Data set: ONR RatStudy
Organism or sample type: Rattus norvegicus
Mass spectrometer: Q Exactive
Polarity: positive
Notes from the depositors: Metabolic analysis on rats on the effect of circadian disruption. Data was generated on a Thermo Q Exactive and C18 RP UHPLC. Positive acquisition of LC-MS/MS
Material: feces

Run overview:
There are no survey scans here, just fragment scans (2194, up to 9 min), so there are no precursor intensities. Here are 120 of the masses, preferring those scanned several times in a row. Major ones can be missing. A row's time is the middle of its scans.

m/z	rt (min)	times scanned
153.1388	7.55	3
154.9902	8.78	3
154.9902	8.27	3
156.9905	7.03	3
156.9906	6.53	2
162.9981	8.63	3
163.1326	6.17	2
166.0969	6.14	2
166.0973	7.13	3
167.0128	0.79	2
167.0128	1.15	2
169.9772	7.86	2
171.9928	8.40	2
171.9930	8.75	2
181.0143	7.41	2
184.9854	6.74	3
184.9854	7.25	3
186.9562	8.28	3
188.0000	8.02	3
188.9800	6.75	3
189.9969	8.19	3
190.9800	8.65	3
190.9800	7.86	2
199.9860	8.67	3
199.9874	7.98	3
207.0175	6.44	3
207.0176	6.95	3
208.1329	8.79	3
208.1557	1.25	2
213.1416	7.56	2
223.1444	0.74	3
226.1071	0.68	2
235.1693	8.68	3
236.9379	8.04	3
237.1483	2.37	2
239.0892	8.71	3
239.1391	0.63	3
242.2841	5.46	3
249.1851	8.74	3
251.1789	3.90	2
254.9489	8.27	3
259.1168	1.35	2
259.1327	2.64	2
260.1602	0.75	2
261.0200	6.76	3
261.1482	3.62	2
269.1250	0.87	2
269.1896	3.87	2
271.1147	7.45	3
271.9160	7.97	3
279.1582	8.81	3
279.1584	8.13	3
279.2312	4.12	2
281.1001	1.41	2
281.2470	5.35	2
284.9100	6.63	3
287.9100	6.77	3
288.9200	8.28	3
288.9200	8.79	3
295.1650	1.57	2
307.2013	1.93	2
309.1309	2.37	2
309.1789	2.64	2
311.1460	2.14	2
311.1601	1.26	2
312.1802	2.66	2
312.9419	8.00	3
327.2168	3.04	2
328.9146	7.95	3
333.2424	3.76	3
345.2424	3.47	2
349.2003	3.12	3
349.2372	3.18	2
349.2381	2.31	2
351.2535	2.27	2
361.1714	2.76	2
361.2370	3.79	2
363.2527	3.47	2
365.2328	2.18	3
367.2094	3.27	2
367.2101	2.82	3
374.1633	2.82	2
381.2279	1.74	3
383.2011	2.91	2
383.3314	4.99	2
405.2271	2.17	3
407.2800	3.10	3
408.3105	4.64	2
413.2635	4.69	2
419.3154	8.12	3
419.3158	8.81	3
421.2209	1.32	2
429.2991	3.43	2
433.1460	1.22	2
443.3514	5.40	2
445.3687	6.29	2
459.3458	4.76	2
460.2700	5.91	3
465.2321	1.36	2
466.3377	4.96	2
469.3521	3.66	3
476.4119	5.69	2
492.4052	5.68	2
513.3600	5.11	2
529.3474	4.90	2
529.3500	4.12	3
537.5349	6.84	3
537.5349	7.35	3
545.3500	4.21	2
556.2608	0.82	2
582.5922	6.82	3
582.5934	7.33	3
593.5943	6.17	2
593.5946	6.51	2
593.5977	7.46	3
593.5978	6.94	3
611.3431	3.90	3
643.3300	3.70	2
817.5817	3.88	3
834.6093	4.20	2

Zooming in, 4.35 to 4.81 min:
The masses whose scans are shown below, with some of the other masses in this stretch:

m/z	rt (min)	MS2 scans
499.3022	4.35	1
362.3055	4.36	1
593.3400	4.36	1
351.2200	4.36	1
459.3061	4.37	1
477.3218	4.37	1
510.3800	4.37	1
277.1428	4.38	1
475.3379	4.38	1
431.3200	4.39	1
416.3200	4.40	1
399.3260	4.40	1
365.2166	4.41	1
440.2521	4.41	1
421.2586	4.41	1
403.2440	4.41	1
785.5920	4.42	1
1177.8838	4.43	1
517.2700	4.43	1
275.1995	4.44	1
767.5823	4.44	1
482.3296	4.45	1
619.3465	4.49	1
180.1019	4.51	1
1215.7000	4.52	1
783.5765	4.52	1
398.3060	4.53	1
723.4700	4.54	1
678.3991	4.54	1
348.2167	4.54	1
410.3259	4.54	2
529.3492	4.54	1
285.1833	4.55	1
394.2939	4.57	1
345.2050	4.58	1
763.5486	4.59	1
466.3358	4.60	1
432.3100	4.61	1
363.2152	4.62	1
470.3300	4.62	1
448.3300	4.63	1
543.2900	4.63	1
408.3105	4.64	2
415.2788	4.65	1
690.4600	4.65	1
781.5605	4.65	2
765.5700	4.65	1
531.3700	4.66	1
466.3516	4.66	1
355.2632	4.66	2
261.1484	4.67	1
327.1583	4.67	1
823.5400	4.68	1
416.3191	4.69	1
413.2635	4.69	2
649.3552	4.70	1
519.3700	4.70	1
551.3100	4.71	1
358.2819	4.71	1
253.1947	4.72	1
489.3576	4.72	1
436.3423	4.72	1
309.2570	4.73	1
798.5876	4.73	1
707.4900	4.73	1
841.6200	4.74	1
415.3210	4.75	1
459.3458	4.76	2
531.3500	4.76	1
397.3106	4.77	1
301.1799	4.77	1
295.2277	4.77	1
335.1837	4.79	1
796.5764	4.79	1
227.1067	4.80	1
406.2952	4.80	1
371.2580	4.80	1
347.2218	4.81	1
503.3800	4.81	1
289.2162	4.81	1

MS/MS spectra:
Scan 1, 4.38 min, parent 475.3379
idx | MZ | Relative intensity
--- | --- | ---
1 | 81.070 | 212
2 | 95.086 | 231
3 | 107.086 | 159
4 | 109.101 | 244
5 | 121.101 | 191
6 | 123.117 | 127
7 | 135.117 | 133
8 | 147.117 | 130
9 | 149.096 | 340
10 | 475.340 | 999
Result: Ion formula probably C29H47O5+.
Assigned peaks: m/z 81.070 C6H9+; m/z 95.086 C7H11+; m/z 107.086 C8H11+; m/z 109.101 C8H13+; m/z 123.117 C9H15+; m/z 135.117 C10H15+; m/z 147.117 C11H15+; m/z 149.096 C10H13O+; m/z 475.340 C29H47O5+ precursor

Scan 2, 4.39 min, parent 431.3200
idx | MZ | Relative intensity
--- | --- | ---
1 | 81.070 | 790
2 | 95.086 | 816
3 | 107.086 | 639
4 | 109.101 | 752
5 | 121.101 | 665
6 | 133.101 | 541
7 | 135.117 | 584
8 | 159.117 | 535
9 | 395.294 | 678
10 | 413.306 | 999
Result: Small ions: 159.117 C12H15+, 135.117 C10H15+, 133.101 C10H13+, 109.101 C8H13+, 107.086 C8H11+, 95.086 C7H11+, 81.070 C6H9+. Ranked ion formulas (unconfirmed): C24H47O4S+ 0.20. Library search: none.

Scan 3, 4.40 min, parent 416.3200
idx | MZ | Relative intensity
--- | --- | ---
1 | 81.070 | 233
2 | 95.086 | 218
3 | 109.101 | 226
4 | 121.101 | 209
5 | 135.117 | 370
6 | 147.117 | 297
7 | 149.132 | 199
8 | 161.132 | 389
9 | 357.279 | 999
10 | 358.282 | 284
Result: Small ions: 161.132 C12H17+, 149.132 C11H17+, 147.117 C11H15+, 135.117 C10H15+, 109.101 C8H13+, 95.086 C7H11+, 81.070 C6H9+. No formula scored well. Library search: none.

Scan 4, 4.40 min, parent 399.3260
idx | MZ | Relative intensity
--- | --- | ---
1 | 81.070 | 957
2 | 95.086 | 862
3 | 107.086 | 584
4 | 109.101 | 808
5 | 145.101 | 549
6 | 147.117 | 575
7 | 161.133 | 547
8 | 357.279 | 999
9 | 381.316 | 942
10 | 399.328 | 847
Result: The ion is C27H43O2+.
Assigned peaks: m/z 81.070 C6H9+; m/z 95.086 C7H11+; m/z 107.086 C8H11+; m/z 109.101 C8H13+; m/z 145.101 C11H13+; m/z 147.117 C11H15+; m/z 161.133 C12H17+; m/z 357.279 C24H37O2+ loss of C3H6; m/z 381.316 C27H41O+ loss of H2O; m/z 399.328 C27H43O2+ precursor

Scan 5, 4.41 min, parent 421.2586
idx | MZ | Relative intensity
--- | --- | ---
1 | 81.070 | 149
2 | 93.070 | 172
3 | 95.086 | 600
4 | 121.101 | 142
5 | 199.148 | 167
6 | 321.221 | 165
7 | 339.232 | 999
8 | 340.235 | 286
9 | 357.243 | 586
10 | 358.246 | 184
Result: The ion is C24H37O6+. Class: Steroids and steroid derivatives.
Assigned peaks: m/z 81.070 C6H9+; m/z 93.070 C7H9+; m/z 95.086 C7H11+; m/z 199.148 C15H19+; m/z 321.221 C23H29O+; m/z 339.232 C23H31O2+; m/z 357.243 C23H33O3+ loss of CH2O2 + H2O

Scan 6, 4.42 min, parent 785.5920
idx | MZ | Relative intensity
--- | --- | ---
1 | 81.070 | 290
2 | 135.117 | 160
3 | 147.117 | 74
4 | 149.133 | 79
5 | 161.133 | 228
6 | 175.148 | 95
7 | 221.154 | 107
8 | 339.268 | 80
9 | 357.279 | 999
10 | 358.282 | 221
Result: The ion is C48H81O8+. Class: Steroids and steroid derivatives.
Assigned peaks: m/z 81.070 C6H9+; m/z 135.117 C10H15+; m/z 147.117 C11H15+; m/z 149.133 C11H17+; m/z 161.133 C12H17+; m/z 175.148 C13H19+; m/z 221.154 C14H21O2+; m/z 339.268 C24H35O+; m/z 357.279 C24H37O2+

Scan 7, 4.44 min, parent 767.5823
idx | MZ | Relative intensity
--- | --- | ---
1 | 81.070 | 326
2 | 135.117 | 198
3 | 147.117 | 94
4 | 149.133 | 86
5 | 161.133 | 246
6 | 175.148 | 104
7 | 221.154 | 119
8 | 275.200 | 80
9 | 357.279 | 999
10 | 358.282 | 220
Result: The ion is C48H79O7+. Another ion of the same compound would help confirm this.
Assigned peaks: m/z 81.070 C6H9+; m/z 135.117 C10H15+; m/z 147.117 C11H15+; m/z 149.133 C11H17+; m/z 161.133 C12H17+; m/z 175.148 C13H19+; m/z 221.154 C14H21O2+; m/z 275.200 C18H27O2+; m/z 357.279 C24H37O2+

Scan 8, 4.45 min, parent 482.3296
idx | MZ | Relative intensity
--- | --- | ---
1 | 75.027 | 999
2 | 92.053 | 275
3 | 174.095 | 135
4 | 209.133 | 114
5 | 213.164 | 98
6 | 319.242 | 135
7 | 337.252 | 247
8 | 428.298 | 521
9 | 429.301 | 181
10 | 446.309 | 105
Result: Likely formula C27H47NO4S ([M+H]+, ion C27H48NO4S+). Class: Steroids and steroid derivatives.
Assigned peaks: m/z 75.027 C3H7S+; m/z 92.053 C3H10NS+; m/z 174.095 C8H16NOS+; m/z 209.133 C16H17+; m/z 213.164 C16H21+; m/z 319.242 C24H31+; m/z 337.252 C24H33O+; m/z 428.298 C27H42NOS+ loss of 3 H2O; m/z 446.309 C27H44NO2S+ loss of 2 H2O
Ranked candidates for C27H47NO4S [M+H]+: 45% CSCCNC(=O)CCC(C)C1CCC2C3C(O)CC4CC(O)CCC4(C)C3CC(O)C12C; 14% CSCCNC(=O)CCC(C)C1CCC2C3C(O)C(O)C4CC(O)CCC4(C)C3CCC12C; 3% CSCCNC(=O)CCC(C)C1C(O)CC2C3C(O)CC4CC(O)CCC4(C)C3CCC21C (in silico); 38% not listed

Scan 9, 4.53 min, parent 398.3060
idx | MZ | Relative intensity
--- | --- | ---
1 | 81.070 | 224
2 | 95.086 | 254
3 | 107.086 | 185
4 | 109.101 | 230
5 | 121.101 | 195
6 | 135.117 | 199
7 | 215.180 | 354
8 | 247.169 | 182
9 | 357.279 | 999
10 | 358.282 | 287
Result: Ion formula probably C26H40NO2+.
Assigned peaks: m/z 81.070 C6H9+; m/z 95.086 C7H11+; m/z 107.086 C8H11+; m/z 109.101 C8H13+; m/z 135.117 C10H15+; m/z 215.180 C16H23+ loss of C10H17NO2; m/z 247.169 C16H23O2+ loss of C10H17N; m/z 357.279 C24H37O2+ loss of C2H3N
Ranked candidates for C26H43NO4 [M+H-2H2O]+: 10% CC(=O)NC1CC2CC(O)CCC2(C)C2CCC3(C)C(C(C)CCC(=O)O)CCC3C12; 7% CC(=O)NC1CCC2(C)C(C1)CC(O)C1C2CCC2(C)C(C(C)CCC(=O)O)CCC12 (in silico); 83% not listed

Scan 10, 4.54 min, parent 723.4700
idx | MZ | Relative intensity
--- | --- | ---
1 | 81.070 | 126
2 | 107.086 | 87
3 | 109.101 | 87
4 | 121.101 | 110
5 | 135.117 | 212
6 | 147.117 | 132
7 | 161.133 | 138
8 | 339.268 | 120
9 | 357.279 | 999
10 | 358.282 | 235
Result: Small ions: 161.133 C12H17+, 147.117 C11H15+, 135.117 C10H15+, 109.101 C8H13+, 107.086 C8H11+, 81.070 C6H9+. No formula scored well. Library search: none.

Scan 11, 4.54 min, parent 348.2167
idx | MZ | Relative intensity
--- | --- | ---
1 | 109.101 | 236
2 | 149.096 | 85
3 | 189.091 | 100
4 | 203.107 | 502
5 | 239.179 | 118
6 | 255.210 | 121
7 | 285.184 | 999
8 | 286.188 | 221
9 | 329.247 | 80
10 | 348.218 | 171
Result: Likely formula C20H26O4 ([M+NH4]+, ion C20H30NO4+). Class: Prenol lipids.
Assigned peaks: m/z 109.101 C8H13+; m/z 149.096 C10H13O+ loss of C10H17NO3; m/z 189.091 C12H13O2+ loss of C8H17NO2; m/z 203.107 C13H15O2+ loss of C7H15NO2; m/z 239.179 C18H23+ loss of C2H7NO4; m/z 255.210 C19H27+ loss of CH3NO4; m/z 285.184 C19H25O2+ loss of CH5NO2; m/z 348.218 C20H30NO4+ precursor
Ranked candidates for C20H26O4 [M+NH4]+: 36% CC(C(=O)O)c1ccc2c(c1)CCC1C(C)(C(=O)O)CCCC21C; 64% not listed

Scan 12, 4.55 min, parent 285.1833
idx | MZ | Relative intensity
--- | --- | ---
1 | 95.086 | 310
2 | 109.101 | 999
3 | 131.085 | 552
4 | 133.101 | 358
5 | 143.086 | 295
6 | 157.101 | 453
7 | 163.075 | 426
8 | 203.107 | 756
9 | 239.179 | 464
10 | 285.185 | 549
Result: The ion is C19H25O2+.
Assigned peaks: m/z 95.086 C7H11+ loss of C12H14O2; m/z 109.101 C8H13+ loss of C11H12O2; m/z 131.085 C10H11+ loss of C9H14O2; m/z 133.101 C10H13+ loss of C9H12O2; m/z 143.086 C11H11+ loss of C8H14O2; m/z 157.101 C12H13+ loss of C7H12O2; m/z 163.075 C10H11O2+ loss of C9H14; m/z 203.107 C13H15O2+ loss of C6H10; m/z 239.179 C18H23+ loss of CH2O2; m/z 285.185 C19H25O2+ precursor

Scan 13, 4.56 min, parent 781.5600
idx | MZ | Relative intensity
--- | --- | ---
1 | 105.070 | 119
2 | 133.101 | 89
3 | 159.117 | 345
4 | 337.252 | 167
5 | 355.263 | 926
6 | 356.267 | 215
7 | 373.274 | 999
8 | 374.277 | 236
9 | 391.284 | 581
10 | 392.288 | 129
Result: The ion is C48H77O8+. Class: Steroids and steroid derivatives.
Assigned peaks: m/z 105.070 C8H9+; m/z 133.101 C10H13+; m/z 159.117 C12H15+; m/z 337.252 C24H33O+; m/z 355.263 C24H35O2+; m/z 373.274 C24H37O3+; m/z 391.284 C24H39O4+

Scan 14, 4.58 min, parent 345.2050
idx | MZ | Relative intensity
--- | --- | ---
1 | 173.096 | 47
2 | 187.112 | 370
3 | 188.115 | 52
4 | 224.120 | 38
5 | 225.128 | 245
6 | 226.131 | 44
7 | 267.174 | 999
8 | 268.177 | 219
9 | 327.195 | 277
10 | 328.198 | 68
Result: Likely formula C21H28O4 ([M+H]+, ion C21H29O4+). Class: Prenol lipids.
Assigned peaks: m/z 173.096 C12H13O+ loss of C9H16O3; m/z 187.112 C13H15O+ loss of C8H14O3; m/z 225.128 C16H17O+ loss of C5H12O3; m/z 267.174 C19H23O+ loss of C2H6O3; m/z 327.195 C21H27O3+ loss of H2O
Ranked candidates for C21H28O4 [M+H]+: 14% COC(=O)C1(C)CCCC2(C)c3ccc(C(C)C)cc3C(=O)C(O)C12; 6% Methyl 15-hydroxy-7-oxodehydroabietate, COC(=O)C1(C)CCCC2(C)c3ccc(C(C)(C)O)cc3C(=O)CC12; 80% not listed

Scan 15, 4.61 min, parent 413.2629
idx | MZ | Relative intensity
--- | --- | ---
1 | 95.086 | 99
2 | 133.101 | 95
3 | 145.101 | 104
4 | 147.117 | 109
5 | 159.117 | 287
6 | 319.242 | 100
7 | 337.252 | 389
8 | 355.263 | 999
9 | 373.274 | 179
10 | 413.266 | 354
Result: [M+Na]+ of C24H38O4; a weak lead is 7alpha-hydroxy-3-oxo-5beta-cholan-24-oate, CC(CCC(=O)O)C1CCC2C3C(O)CC4CC(=O)CCC4(C)C3CCC12C or something close to it. Class: Steroids and steroid derivatives. Another ion of the same compound would help confirm this.
Assigned peaks: m/z 95.086 C7H11+; m/z 133.101 C10H13+; m/z 145.101 C11H13+; m/z 147.117 C11H15+; m/z 159.117 C12H15+; m/z 355.263 C24H35O2+; m/z 413.266 C24H38NaO4+ precursor

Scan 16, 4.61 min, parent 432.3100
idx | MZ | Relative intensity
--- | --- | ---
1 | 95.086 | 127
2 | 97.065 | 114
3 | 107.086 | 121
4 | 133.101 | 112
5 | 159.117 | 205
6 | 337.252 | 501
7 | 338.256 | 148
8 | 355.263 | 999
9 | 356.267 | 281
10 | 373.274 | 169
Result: Likely formula C26H38O4 ([M+NH4]+, ion C26H42NO4+).
Assigned peaks: m/z 95.086 C7H11+; m/z 97.065 C6H9O+; m/z 107.086 C8H11+; m/z 133.101 C10H13+; m/z 159.117 C12H15+; m/z 337.252 C24H33O+; m/z 355.263 C24H35O2+ loss of C2H7NO2; m/z 373.274 C24H37O3+ loss of C2H5NO

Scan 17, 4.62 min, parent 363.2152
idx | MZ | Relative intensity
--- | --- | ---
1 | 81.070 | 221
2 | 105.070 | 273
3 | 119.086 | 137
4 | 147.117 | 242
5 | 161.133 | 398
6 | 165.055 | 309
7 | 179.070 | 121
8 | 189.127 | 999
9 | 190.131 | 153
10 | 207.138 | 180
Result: Likely formula C21H30O5 ([M+H]+, ion C21H31O5+).
Assigned peaks: m/z 81.070 C6H9+; m/z 105.070 C8H9+; m/z 119.086 C9H11+; m/z 147.117 C11H15+; m/z 161.133 C12H17+; m/z 165.055 C9H9O3+ loss of C12H22O2; m/z 179.070 C10H11O3+ loss of C11H20O2; m/z 189.127 C13H17O+ loss of C8H14O4; m/z 207.138 C13H19O2+ loss of C8H12O3

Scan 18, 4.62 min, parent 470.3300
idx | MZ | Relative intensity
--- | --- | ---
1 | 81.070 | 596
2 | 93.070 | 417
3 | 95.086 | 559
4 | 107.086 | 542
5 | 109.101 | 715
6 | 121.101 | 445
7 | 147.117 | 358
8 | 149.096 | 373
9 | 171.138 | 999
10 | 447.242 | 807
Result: Small ions: 147.117 C11H15+, 109.101 C8H13+, 107.086 C8H11+, 95.086 C7H11+, 93.070 C7H9+, 81.070 C6H9+. No formula scored well. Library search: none.

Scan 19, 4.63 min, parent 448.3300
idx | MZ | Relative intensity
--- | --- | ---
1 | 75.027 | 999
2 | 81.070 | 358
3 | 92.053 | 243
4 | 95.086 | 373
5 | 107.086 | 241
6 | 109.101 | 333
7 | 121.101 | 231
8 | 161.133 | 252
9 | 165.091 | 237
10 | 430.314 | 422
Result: Small ions: 161.133 C12H17+, 109.101 C8H13+, 107.086 C8H11+, 95.086 C7H11+, 81.070 C6H9+. No formula scored well. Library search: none.

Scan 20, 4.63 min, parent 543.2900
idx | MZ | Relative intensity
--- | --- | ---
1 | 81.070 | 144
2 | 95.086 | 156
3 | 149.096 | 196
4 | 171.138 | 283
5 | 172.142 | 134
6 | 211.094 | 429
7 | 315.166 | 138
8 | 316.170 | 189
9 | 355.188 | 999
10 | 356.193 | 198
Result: Small ions: 95.086 C7H11+, 81.070 C6H9+. No formula scored well. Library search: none.

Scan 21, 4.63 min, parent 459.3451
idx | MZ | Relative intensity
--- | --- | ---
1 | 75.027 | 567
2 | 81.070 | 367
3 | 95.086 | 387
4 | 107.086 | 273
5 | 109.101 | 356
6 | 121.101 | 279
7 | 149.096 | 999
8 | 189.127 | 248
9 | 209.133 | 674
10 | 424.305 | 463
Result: Ion formula probably C29H47O4+. A better scan would help confirm this.
Assigned peaks: m/z 81.070 C6H9+; m/z 95.086 C7H11+; m/z 107.086 C8H11+; m/z 109.101 C8H13+; m/z 149.096 C10H13O+; m/z 189.127 C13H17O+; m/z 209.133 C16H17+

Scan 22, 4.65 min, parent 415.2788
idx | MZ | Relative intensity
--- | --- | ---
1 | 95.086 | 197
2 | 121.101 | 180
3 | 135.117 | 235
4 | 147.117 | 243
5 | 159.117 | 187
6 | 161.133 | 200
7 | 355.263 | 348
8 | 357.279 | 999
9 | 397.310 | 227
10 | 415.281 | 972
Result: Likely formula C24H40O4 ([M+Na]+, ion C24H40NaO4+). Class: Steroids and steroid derivatives. A better scan would help confirm this.
Assigned peaks: m/z 95.086 C7H11+; m/z 135.117 C10H15+; m/z 147.117 C11H15+; m/z 159.117 C12H15+; m/z 161.133 C12H17+; m/z 355.263 C24H35O2+; m/z 415.281 C24H40NaO4+ precursor
Ranked candidates for C24H40O4 [M+Na]+: 27% Deoxycholic acid, CC(CCC(=O)O)C1CCC2C3CCC4CC(O)CCC4(C)C3CC(O)C12C; 6% CC(CCC(=O)O)C1CCC2C3CCC4CC(O)CCC4(C)C3C(O)CC12C; 5% ChenoDeoxyCholic acid, CC(CCC(=O)O)C1CCC2C3C(O)CC4CC(O)CCC4(C)C3CCC12C; 62% not listed

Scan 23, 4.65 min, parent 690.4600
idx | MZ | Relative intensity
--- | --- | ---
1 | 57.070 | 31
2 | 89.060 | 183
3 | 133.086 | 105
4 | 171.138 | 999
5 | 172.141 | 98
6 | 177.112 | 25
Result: [M+NH4]+ of C32H64O14, probably CCCCCCCC(=O)OCCOCCOCCOCCOCCOCCOCCOCCOCCOCCOCCOCCO. Class: Fatty Acyls.
Assigned peaks: m/z 89.060 C4H9O2+; m/z 133.086 C6H13O3+; m/z 171.138 C10H19O2+
Ranked candidates for C32H64O14 [M+NH4]+: 77% CCCCCCCC(=O)OCCOCCOCCOCCOCCOCCOCCOCCOCCOCCOCCOCCO; 23% not listed

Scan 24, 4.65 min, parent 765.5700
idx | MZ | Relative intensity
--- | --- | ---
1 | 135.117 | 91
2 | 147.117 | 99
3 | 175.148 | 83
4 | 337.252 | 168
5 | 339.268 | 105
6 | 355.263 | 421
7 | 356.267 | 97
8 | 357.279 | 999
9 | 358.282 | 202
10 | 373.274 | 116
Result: Ion formula probably C48H77O7+.
Assigned peaks: m/z 135.117 C10H15+; m/z 147.117 C11H15+; m/z 175.148 C13H19+; m/z 337.252 C24H33O+; m/z 339.268 C24H35O+; m/z 355.263 C24H35O2+; m/z 357.279 C24H37O2+; m/z 373.274 C24H37O3+

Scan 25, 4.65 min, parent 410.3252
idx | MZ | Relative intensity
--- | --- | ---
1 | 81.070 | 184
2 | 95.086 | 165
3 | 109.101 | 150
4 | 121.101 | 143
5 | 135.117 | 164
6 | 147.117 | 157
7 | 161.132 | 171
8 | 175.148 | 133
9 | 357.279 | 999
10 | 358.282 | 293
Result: Formula C24H40O4, ion [M+NH4]+. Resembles ChenoDeoxyCholic acid (CC(CCC(=O)O)C1CCC2C3C(O)CC4CC(O)CCC4(C)C3CCC12C) but not peak for peak; possibly an isomer. The spectrum does not separate it from Deoxycholic acid (CC(CCC(=O)O)C1CCC2C3CCC4CC(O)CCC4(C)C3CC(O)C12C).
Assigned peaks: m/z 81.070 C6H9+; m/z 95.086 C7H11+; m/z 109.101 C8H13+; m/z 135.117 C10H15+; m/z 147.117 C11H15+; m/z 161.132 C12H17+; m/z 175.148 C13H19+; m/z 357.279 C24H37O2+ loss of 2 H2O + NH3

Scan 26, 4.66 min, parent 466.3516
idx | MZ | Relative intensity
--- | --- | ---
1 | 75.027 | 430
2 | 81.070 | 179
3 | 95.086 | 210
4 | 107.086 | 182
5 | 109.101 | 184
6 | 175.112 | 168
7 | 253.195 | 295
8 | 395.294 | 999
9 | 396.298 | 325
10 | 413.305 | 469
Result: Likely formula C27H44O5 ([M+NH4]+, ion C27H48NO5+). Class: Steroids and steroid derivatives.
Assigned peaks: m/z 81.070 C6H9+; m/z 95.086 C7H11+; m/z 107.086 C8H11+; m/z 109.101 C8H13+; m/z 175.112 C12H15O+; m/z 253.195 C19H25+; m/z 395.294 C27H39O2+; m/z 413.305 C27H41O3+ loss of 2 H2O + NH3

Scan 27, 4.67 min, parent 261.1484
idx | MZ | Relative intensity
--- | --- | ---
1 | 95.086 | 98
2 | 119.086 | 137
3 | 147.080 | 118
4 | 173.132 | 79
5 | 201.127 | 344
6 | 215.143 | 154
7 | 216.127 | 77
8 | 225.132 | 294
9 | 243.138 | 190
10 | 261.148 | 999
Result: The ion is C16H21O3+.
Assigned peaks: m/z 95.086 C7H11+ loss of C9H10O3; m/z 119.086 C9H11+ loss of C7H10O3; m/z 147.080 C10H11O+ loss of C6H10O2; m/z 173.132 C13H17+ loss of C3H4O3; m/z 201.127 C14H17O+ loss of C2H4O2; m/z 215.143 C15H19O+ loss of CH2O2; m/z 243.138 C16H19O2+ loss of H2O; m/z 261.148 C16H21O3+ precursor

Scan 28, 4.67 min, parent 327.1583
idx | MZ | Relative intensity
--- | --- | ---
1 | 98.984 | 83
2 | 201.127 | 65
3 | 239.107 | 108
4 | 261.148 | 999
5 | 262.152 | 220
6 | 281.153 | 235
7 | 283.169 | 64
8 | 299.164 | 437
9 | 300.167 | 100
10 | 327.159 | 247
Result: Ion formula probably C20H23O4+.
Assigned peaks: m/z 201.127 C14H17O+ loss of C6H6O3; m/z 239.107 C16H15O2+ loss of C4H8O2; m/z 261.148 C16H21O3+ loss of C4H2O; m/z 281.153 C19H21O2+ loss of CH2O2; m/z 283.169 C19H23O2+ loss of CO2; m/z 299.164 C19H23O3+ loss of CO; m/z 327.159 C20H23O4+ precursor

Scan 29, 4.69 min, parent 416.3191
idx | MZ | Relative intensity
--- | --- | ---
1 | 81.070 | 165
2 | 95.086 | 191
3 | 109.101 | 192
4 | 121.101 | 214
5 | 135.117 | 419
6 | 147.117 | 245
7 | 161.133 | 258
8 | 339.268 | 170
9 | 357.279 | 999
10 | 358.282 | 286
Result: Small ions: 161.133 C12H17+, 147.117 C11H15+, 135.117 C10H15+, 109.101 C8H13+, 95.086 C7H11+, 81.070 C6H9+. No formula scored well. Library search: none.

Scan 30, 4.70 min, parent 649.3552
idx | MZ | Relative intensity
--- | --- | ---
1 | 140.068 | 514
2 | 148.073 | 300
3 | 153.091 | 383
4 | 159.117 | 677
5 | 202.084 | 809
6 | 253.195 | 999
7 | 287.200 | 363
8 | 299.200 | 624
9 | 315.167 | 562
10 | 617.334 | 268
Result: Ion formula probably C34H50N4NaO7+.
Assigned peaks: m/z 140.068 C5H11NNaO2+; m/z 148.073 C7H11NNaO+; m/z 153.091 C9H13O2+; m/z 159.117 C12H15+; m/z 202.084 C10H13NNaO2+; m/z 253.195 C19H25+; m/z 287.200 C19H27O2+; m/z 617.334 C33H46N4NaO6+ loss of CH4O

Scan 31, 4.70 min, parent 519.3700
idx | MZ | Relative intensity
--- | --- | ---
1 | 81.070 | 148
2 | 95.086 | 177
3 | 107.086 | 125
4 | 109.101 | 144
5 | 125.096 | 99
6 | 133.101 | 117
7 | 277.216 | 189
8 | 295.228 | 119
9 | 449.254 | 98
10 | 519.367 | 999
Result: Ion formula probably C31H51O6+. A better scan would help confirm this.
Assigned peaks: m/z 81.070 C6H9+; m/z 95.086 C7H11+; m/z 107.086 C8H11+; m/z 109.101 C8H13+; m/z 125.096 C8H13O+; m/z 133.101 C10H13+; m/z 277.216 C18H29O2+; m/z 295.228 C18H31O3+; m/z 519.367 C31H51O6+ precursor

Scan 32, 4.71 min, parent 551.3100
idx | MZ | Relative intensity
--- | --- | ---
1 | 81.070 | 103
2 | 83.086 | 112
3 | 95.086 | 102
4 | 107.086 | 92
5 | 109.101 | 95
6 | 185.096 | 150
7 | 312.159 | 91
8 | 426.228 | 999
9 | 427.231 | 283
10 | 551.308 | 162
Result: Small ions: 109.101 C8H13+, 107.086 C8H11+, 95.086 C7H11+, 83.086 C6H11+, 81.070 C6H9+. No formula scored well. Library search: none.

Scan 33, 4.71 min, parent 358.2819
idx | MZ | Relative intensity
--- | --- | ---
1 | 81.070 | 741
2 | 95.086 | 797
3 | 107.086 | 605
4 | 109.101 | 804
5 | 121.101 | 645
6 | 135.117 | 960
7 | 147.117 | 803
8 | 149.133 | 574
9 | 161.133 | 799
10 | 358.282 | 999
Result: Small ions: 161.133 C12H17+, 149.133 C11H17+, 147.117 C11H15+, 135.117 C10H15+, 109.101 C8H13+, 107.086 C8H11+, 95.086 C7H11+, 81.070 C6H9+. No formula scored well. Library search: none.

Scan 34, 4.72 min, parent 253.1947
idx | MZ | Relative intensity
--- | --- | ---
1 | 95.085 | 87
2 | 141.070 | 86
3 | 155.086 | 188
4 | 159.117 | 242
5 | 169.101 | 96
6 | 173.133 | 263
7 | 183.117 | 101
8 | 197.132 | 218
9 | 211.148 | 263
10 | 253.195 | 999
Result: The ion is C19H25+.
Assigned peaks: m/z 95.085 C7H11+ loss of C12H14; m/z 141.070 C11H9+ loss of C8H16; m/z 155.086 C12H11+ loss of C7H14; m/z 159.117 C12H15+ loss of C7H10; m/z 169.101 C13H13+ loss of C6H12; m/z 173.133 C13H17+ loss of C6H8; m/z 183.117 C14H15+ loss of C5H10; m/z 197.132 C15H17+ loss of C4H8; m/z 211.148 C16H19+ loss of C3H6; m/z 253.195 C19H25+ precursor

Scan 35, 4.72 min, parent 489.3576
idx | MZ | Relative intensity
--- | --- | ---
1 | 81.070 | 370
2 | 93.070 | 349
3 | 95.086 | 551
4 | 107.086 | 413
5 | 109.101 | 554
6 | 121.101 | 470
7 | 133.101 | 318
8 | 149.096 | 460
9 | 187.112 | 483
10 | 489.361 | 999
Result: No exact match. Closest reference: alisol A 24-acetate, CC(=O)OC(C(O)CC(C)C1=C2CC(O)C3C4(C)CCC(=O)C(C)(C)C4CCC3(C)C2(C)CC1)C(C)(C)O ([M+H-H2O]+ 515.3731), shifted by -26.0157 (-C2H2). Ion formula C30H49O5+. Treat the relationship as a lead only.
Assigned peaks: m/z 81.070 C6H9+; m/z 93.070 C7H9+; m/z 95.086 C7H11+; m/z 107.086 C8H11+; m/z 109.101 C8H13+; m/z 133.101 C10H13+; m/z 149.096 C10H13O+; m/z 489.361 C30H49O5+ precursor

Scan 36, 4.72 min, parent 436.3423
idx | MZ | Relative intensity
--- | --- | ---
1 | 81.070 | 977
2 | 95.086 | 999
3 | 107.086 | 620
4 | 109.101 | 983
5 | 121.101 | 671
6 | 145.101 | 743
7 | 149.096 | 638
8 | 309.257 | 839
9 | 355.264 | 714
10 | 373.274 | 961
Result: The ion is C26H46NO4+. Class: Steroids and steroid derivatives.
Assigned peaks: m/z 81.070 C6H9+; m/z 95.086 C7H11+; m/z 107.086 C8H11+; m/z 109.101 C8H13+; m/z 145.101 C11H13+; m/z 149.096 C10H13O+; m/z 309.257 C23H33+; m/z 355.264 C24H35O2+; m/z 373.274 C24H37O3+

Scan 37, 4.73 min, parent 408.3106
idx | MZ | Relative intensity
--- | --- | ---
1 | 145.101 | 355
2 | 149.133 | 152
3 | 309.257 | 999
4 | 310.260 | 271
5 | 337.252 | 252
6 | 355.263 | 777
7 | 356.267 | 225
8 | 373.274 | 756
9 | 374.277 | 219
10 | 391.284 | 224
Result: Comes out with scan 15, and together they fit one molecule, C24H38O4, as [M+Na]+ there and [M+NH4]+ here. From this scan alone: C24H38O4, [M+NH4]+: 12-Ketolithocholic acid or an isomer (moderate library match). CC(CCC(=O)O)C1CCC2C3CCC4CC(O)CCC4(C)C3CC(=O)C12C.
Assigned peaks: m/z 145.101 C11H13+; m/z 149.133 C11H17+; m/z 309.257 C23H33+; m/z 337.252 C24H33O+; m/z 355.263 C24H35O2+ loss of 2 H2O + NH3; m/z 373.274 C24H37O3+ loss of H2O + NH3; m/z 391.284 C24H39O4+ loss of NH3

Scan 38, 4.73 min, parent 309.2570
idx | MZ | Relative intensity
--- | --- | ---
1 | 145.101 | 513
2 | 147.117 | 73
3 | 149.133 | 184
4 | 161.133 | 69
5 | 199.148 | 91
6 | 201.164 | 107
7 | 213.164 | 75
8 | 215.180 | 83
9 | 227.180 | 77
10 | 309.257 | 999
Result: Ion formula probably C23H33+. May be an in-source fragment.
Assigned peaks: m/z 145.101 C11H13+ loss of C12H20; m/z 147.117 C11H15+ loss of C12H18; m/z 149.133 C11H17+ loss of C12H16; m/z 161.133 C12H17+ loss of C11H16; m/z 199.148 C15H19+ loss of C8H14; m/z 201.164 C15H21+ loss of C8H12; m/z 213.164 C16H21+ loss of C7H12; m/z 215.180 C16H23+ loss of C7H10; m/z 227.180 C17H23+ loss of C6H10; m/z 309.257 C23H33+ precursor

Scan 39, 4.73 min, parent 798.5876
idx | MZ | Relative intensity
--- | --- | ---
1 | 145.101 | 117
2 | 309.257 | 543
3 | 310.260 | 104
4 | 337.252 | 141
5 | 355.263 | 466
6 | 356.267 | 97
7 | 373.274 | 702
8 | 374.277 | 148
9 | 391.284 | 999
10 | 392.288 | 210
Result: Likely 12-Ketolithocholic acid, CC(CCC(=O)O)C1CCC2C3CCC4CC(O)CCC4(C)C3CC(=O)C12C or a close isomer (C24H38O4, [2M+NH4]+). Another ion of the same compound would help confirm this.
Assigned peaks: m/z 145.101 C11H13+; m/z 309.257 C23H33+; m/z 337.252 C24H33O+; m/z 355.263 C24H35O2+; m/z 373.274 C24H37O3+; m/z 391.284 C24H39O4+

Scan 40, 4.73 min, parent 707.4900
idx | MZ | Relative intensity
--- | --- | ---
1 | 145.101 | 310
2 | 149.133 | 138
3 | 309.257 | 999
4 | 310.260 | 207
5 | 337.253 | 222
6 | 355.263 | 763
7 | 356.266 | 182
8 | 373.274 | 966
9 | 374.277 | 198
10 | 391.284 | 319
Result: Small ions: 149.133 C11H17+, 145.101 C11H13+. No formula scored well. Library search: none.

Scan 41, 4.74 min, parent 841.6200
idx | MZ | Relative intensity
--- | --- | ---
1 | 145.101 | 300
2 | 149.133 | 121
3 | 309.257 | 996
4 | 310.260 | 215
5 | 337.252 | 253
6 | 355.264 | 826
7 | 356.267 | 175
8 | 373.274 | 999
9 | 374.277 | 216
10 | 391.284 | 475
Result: Small ions: 149.133 C11H17+, 145.101 C11H13+. No formula scored well. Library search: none.

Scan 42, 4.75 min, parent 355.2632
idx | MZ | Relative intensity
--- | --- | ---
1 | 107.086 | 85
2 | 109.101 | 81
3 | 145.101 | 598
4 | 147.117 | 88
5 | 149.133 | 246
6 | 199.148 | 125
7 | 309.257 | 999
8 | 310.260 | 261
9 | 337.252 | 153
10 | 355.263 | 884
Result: Elutes with scan 39, and together they fit one molecule, C24H38O4, as [2M+NH4]+ there and [M+H-2H2O]+ here. The ion is then C24H35O2+.
Assigned peaks: m/z 107.086 C8H11+; m/z 109.101 C8H13+; m/z 145.101 C11H13+; m/z 147.117 C11H15+; m/z 149.133 C11H17+; m/z 199.148 C15H19+ loss of C9H16O2; m/z 309.257 C23H33+ loss of CH2O2; m/z 337.252 C24H33O+ loss of H2O; m/z 355.263 C24H35O2+ precursor

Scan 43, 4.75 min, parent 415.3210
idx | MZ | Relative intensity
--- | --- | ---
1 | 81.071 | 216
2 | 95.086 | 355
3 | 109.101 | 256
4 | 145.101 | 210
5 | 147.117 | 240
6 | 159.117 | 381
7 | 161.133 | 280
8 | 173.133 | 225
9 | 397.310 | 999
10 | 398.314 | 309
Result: The ion is C27H43O3+. Class: Steroids and steroid derivatives.
Assigned peaks: m/z 81.071 C6H9+; m/z 95.086 C7H11+; m/z 109.101 C8H13+; m/z 145.101 C11H13+; m/z 147.117 C11H15+; m/z 159.117 C12H15+; m/z 161.133 C12H17+; m/z 173.133 C13H17+; m/z 397.310 C27H41O2+ loss of H2O

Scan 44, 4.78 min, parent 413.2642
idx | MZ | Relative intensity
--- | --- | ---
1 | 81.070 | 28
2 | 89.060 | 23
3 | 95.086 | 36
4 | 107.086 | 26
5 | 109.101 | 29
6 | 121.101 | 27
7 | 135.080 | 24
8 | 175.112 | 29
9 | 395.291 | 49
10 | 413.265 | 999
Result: Likely formula C24H38O4 ([M+Na]+, ion C24H38NaO4+).
Assigned peaks: m/z 81.070 C6H9+; m/z 95.086 C7H11+; m/z 107.086 C8H11+; m/z 109.101 C8H13+; m/z 135.080 C9H11O+; m/z 175.112 C12H15O+; m/z 413.265 C24H38NaO4+ precursor
Ranked candidates for C24H38O4 [M+Na]+: 9% CC(CCC(=O)O)C1CCC2C3CC(=O)C4CC(O)CCC4(C)C3CCC12C; 8% 3a,7k-chenodeoxy-cholic-acid, CC(CCC(=O)O)C1CCC2C3C(=O)CC4CC(O)CCC4(C)C3CCC12C; 83% not listed

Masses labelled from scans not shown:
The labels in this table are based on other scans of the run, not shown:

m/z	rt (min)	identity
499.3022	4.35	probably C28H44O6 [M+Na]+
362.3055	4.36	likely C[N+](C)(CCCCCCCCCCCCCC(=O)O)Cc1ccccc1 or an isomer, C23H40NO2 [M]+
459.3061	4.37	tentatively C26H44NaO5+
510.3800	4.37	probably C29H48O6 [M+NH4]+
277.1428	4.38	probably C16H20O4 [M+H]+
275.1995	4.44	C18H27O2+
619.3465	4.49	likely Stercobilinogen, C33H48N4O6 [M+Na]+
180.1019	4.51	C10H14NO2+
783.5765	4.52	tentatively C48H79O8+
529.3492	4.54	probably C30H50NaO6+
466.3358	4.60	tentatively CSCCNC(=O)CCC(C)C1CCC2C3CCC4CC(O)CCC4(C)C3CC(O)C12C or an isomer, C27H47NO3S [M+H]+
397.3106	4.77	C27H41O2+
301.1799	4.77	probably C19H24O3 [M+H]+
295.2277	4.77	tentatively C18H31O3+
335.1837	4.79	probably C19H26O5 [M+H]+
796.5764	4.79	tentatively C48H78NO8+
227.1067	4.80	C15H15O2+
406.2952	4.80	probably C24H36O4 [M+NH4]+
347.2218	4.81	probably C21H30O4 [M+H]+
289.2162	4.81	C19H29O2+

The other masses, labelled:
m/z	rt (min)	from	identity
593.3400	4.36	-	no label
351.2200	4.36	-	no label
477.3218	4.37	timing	probably [M+H]+ of the molecule that gives 499.3022 (C28H44O6)
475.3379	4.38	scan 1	tentatively C29H47O5+
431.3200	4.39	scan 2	no label
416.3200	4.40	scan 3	no label
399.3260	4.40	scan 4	C27H43O2+
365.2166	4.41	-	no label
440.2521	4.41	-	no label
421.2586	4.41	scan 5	C24H37O6+
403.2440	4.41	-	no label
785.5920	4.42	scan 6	C48H81O8+
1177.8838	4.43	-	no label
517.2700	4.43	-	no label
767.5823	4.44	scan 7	probably C48H79O7+
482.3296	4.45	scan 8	probably C27H47NO4S [M+H]+
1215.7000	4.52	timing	probably [2M+Na]+ of the molecule that gives 619.3465 (likely Stercobilinogen)
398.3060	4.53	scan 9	tentatively C26H40NO2+
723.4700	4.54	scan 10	no label
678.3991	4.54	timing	probably [2M+NH4]+ of the molecule that gives 348.2167 (C20H26O4)
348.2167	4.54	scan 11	probably C20H26O4 [M+NH4]+
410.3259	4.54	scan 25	tentatively ChenoDeoxyCholic acid or an isomer, C24H40O4 [M+NH4]+
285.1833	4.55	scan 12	C19H25O2+
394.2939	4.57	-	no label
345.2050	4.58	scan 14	probably C21H28O4 [M+H]+
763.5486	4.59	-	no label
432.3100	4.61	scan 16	probably C26H38O4 [M+NH4]+
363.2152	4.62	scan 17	probably C21H30O5 [M+H]+
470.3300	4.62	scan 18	no label
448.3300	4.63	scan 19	no label
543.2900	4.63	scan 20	no label
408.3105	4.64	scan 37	tentatively 12-Ketolithocholic acid or an isomer, C24H38O4 [M+NH4]+
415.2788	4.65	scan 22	probably C24H40O4 [M+Na]+
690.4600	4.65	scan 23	likely CCCCCCCC(=O)OCCOCCOCCOCCOCCOCCOCCOCCOCCOCCOCCOCCO, C32H64O14 [M+NH4]+, usually a lab contaminant
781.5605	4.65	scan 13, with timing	probably [2M+H]+ of the molecule that gives 798.5876 (likely 12-Ketolithocholic acid or an isomer)
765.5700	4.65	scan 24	tentatively C48H77O7+
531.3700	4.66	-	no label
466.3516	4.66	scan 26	probably C27H44O5 [M+NH4]+
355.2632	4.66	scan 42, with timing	probably [M+H-2H2O]+ of the molecule that gives 798.5876 (likely 12-Ketolithocholic acid or an isomer)
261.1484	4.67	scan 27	C16H21O3+
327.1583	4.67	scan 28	tentatively C20H23O4+
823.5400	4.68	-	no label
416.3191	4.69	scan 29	no label
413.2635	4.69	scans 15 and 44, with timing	tentatively 7alpha-hydroxy-3-oxo-5beta-cholan-24-oate or an isomer, C24H38O4 [M+Na]+, though it may just be [M+Na]+ of the molecule that gives 408.3105 (tentatively 12-Ketolithocholic acid or an isomer)
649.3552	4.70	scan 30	tentatively C34H50N4NaO7+
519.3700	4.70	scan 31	tentatively C31H51O6+
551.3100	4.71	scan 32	no label
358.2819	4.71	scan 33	no label
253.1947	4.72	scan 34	C19H25+
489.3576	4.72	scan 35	C30H49O5+
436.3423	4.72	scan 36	C26H46NO4+
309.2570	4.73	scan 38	tentatively C23H33+
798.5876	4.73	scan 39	likely 12-Ketolithocholic acid or an isomer, C24H38O4 [2M+NH4]+
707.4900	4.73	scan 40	no label
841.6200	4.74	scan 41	no label
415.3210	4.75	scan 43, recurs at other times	C27H43O3+ (perhaps background, or a peak's tail)
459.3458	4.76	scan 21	tentatively C29H47O4+
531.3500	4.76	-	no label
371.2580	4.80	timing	probably [M+H-H2O]+ of the molecule that gives 406.2952 (C24H36O4)
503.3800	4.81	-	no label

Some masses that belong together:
- At 4.35 min, 2 masses probably come from one molecule, C28H44O6: 499.3022 [M+Na]+ and 477.3218 [M+H]+.
- At 4.49 min, 2 masses probably come from one molecule, likely Stercobilinogen (C33H48N4O6): 619.3465 [M+Na]+ and 1215.7000 [2M+Na]+.
- At 4.54 min, 2 masses probably come from one molecule, C20H26O4: 348.2167 [M+NH4]+ and 678.3991 [2M+NH4]+.
- At 4.73 min, 3 masses probably come from one molecule, likely 12-Ketolithocholic acid or an isomer (C24H38O4): 798.5876 [2M+NH4]+, 355.2632 [M+H-2H2O]+ and 781.5605 [2M+H]+.
- At 4.80 min, 2 masses probably come from one molecule, C24H36O4: 406.2952 [M+NH4]+ and 371.2580 [M+H-H2O]+.